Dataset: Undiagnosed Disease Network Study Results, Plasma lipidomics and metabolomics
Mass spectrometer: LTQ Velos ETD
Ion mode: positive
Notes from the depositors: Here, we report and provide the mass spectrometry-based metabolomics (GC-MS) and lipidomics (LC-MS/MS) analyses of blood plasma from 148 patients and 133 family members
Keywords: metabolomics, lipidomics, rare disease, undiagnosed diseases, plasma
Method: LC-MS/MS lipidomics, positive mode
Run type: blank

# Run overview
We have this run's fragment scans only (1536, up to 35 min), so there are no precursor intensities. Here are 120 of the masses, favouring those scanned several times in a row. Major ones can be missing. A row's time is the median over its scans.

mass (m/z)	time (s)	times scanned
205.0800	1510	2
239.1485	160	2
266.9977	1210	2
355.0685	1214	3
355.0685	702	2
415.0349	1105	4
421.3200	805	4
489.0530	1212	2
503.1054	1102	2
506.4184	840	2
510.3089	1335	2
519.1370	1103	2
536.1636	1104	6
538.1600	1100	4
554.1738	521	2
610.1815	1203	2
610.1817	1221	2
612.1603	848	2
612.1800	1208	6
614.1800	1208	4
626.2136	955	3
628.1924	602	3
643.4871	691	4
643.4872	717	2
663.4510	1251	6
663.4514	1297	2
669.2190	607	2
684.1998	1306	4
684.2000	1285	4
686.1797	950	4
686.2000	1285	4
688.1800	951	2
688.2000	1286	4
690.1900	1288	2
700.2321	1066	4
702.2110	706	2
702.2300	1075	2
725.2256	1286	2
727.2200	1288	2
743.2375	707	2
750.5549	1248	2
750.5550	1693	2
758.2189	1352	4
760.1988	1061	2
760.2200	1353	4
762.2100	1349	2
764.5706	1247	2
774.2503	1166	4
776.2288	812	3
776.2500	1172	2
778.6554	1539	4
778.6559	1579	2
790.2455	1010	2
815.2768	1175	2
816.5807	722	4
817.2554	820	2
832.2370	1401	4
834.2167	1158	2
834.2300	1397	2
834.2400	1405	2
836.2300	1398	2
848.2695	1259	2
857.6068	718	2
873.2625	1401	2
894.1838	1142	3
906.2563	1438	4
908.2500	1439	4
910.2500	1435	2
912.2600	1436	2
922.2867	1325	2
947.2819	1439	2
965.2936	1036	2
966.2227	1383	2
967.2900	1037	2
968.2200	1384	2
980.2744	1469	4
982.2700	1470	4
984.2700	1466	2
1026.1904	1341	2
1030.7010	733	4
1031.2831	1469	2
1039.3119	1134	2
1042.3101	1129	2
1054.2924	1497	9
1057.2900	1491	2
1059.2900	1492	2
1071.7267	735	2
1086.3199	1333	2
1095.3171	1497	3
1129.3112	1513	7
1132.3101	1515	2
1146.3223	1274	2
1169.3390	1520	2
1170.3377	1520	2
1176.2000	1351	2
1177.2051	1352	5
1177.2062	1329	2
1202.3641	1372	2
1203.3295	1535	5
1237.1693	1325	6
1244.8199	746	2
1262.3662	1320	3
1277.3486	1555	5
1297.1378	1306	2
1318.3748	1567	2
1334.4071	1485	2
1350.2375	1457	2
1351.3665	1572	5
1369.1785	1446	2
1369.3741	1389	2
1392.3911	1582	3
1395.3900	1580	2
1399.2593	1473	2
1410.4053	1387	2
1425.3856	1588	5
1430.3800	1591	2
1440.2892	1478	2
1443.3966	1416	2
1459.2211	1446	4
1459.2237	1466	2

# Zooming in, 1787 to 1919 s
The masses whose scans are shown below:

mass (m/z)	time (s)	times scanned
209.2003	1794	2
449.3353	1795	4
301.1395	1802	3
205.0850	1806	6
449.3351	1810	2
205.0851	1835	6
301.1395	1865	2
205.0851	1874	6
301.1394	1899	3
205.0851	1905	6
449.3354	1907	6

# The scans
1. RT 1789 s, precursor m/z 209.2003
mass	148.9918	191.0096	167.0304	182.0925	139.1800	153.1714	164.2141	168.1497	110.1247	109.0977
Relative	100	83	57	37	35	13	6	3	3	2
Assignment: Composition C13H25N2+; not identified further. A better scan would help confirm this. Some main peaks are unassigned, so the spectrum may be mixed.

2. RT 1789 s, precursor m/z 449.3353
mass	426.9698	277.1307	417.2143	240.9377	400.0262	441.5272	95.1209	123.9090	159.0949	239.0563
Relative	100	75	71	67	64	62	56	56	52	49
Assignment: Best ion formula, uncertain: C26H45N2O4+. A better scan would help confirm this.

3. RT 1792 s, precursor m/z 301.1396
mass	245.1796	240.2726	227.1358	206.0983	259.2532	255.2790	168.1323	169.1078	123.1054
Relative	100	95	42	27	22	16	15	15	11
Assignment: Best ion formula, uncertain: C16H22NaO4+. A better scan would help confirm this.

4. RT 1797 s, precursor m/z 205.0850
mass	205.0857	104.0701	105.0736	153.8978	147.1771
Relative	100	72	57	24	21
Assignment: Best ion formula, uncertain: C12H13O3+. A better scan would help confirm this.

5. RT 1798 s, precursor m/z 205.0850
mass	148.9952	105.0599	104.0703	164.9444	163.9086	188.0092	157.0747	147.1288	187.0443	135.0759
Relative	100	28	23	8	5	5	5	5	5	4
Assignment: Best ion formula, uncertain: C12H13O3+. A better scan would help confirm this. Some main peaks are unassigned, so the spectrum may be mixed.

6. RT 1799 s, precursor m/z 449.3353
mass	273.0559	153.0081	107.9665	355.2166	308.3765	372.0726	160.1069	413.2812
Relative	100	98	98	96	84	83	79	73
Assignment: Best ion formula, uncertain: C26H45N2O4+. A better scan would help confirm this.

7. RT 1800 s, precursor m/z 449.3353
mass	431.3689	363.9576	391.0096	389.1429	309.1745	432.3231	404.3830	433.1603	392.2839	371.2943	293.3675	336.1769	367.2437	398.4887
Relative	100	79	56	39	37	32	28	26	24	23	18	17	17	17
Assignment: Best ion formula, uncertain: C26H45N2O4+. A better scan would help confirm this. Some main peaks are unassigned, so the spectrum may be mixed.

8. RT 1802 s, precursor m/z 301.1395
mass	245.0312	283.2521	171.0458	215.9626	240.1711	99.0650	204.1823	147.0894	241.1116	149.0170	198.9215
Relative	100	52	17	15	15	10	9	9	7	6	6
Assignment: Best ion formula, uncertain: C16H22NaO4+. A better scan would help confirm this.

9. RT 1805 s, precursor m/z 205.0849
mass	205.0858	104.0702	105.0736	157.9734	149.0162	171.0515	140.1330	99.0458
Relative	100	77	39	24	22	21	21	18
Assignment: Best ion formula, uncertain: C12H13O3+. A better scan would help confirm this.

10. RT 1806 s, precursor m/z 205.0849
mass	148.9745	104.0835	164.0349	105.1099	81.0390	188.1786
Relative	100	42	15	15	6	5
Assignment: Best ion formula, uncertain: C12H13O3+. A better scan would help confirm this. Some main peaks are unassigned, so the spectrum may be mixed.

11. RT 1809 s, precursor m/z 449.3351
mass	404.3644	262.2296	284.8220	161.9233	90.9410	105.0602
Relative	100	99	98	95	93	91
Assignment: Best ion formula, uncertain: C26H45N2O4+. A better scan would help confirm this.

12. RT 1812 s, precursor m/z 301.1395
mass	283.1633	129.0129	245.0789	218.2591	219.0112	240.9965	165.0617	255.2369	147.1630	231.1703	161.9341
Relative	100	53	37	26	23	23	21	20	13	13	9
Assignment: Best ion formula, uncertain: C16H22NaO4+. A better scan would help confirm this.

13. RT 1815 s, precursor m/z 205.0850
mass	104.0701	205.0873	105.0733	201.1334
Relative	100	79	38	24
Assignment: Best ion formula, uncertain: C12H13O3+. A better scan would help confirm this.

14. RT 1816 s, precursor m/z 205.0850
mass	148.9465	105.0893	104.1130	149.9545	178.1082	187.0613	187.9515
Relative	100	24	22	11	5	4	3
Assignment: Best ion formula, uncertain: C12H13O3+. A better scan would help confirm this. Some main peaks are unassigned, so the spectrum may be mixed.

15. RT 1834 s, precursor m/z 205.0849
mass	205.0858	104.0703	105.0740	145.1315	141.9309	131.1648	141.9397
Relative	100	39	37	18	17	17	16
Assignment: Best ion formula, uncertain: C12H13O3+. A better scan would help confirm this.

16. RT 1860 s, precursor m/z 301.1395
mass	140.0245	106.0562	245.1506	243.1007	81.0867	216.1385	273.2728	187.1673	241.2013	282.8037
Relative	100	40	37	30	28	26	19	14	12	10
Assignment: Best ion formula, uncertain: C16H22NaO4+. A better scan would help confirm this.

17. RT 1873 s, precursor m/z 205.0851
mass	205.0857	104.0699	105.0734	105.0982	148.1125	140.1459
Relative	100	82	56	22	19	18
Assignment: Best ion formula, uncertain: C12H13O3+. A better scan would help confirm this.

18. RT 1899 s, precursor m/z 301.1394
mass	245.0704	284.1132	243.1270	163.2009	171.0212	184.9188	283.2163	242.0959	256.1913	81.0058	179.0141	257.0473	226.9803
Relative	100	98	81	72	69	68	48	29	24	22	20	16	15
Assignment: Best ion formula, uncertain: C16H22NaO4+. A better scan would help confirm this.

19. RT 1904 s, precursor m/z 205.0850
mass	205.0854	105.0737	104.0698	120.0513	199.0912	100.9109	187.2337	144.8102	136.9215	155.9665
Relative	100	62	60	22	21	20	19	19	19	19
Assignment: Best ion formula, uncertain: C12H13O3+. A better scan would help confirm this.

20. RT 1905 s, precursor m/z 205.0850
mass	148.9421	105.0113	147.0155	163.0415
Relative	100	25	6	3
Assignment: Best ion formula, uncertain: C12H13O3+. A better scan would help confirm this. Some main peaks are unassigned, so the spectrum may be mixed.

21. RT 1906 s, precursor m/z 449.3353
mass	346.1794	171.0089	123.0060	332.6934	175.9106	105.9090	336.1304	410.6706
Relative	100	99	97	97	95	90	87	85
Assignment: Best ion formula, uncertain: C26H45N2O4+. A better scan would help confirm this.

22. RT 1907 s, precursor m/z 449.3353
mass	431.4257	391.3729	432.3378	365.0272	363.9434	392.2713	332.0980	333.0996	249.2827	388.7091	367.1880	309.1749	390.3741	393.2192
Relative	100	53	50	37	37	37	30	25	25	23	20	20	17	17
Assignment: Best ion formula, uncertain: C26H45N2O4+. A better scan would help confirm this. Some main peaks are unassigned, so the spectrum may be mixed.

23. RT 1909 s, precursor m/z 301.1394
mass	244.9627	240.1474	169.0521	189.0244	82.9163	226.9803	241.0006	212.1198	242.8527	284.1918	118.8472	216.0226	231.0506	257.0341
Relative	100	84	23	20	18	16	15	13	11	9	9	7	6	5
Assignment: Best ion formula, uncertain: C16H22NaO4+. A better scan would help confirm this.

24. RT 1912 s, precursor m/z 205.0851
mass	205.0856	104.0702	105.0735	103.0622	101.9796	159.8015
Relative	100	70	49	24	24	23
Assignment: Best ion formula, uncertain: C12H13O3+. A better scan would help confirm this.

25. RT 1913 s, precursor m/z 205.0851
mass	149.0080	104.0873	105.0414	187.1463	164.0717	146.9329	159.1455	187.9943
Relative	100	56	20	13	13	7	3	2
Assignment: Composition C12H13O3+; not identified further. A better scan would help confirm this. Some main peaks are unassigned, so the spectrum may be mixed.

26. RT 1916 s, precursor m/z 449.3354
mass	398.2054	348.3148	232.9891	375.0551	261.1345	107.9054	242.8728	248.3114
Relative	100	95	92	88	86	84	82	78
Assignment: Best ion formula, uncertain: C26H45N2O4+. A better scan would help confirm this.

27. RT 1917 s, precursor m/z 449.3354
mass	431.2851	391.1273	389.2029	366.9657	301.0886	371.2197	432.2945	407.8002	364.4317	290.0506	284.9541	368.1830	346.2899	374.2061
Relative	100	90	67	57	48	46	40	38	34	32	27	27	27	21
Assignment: Best ion formula, uncertain: C26H45N2O4+. A better scan would help confirm this. Some main peaks are unassigned, so the spectrum may be mixed.

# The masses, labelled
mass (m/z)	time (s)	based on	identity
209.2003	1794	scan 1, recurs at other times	probably C13H25N2+ (the spectrum may be mixed) (perhaps background, or a peak's tail)
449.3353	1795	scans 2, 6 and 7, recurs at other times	tentatively C26H45N2O4+ (perhaps background, or a peak's tail)
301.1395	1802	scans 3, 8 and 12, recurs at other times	tentatively C16H22NaO4+ (perhaps background, or a peak's tail)
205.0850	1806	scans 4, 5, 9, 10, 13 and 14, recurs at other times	tentatively C12H13O3+ (perhaps background, or a peak's tail)
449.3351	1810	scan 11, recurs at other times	tentatively C26H45N2O4+ (perhaps background, or a peak's tail)
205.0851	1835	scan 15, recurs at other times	tentatively C12H13O3+ (perhaps background, or a peak's tail)
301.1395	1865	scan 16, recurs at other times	tentatively C16H22NaO4+ (perhaps background, or a peak's tail)
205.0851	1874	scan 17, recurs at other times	tentatively C12H13O3+ (perhaps background, or a peak's tail)
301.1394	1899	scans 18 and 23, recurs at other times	tentatively C16H22NaO4+ (perhaps background, or a peak's tail)
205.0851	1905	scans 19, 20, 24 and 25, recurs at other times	tentatively C12H13O3+ (perhaps background, or a peak's tail)
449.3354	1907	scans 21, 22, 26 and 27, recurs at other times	tentatively C26H45N2O4+ (perhaps background, or a peak's tail)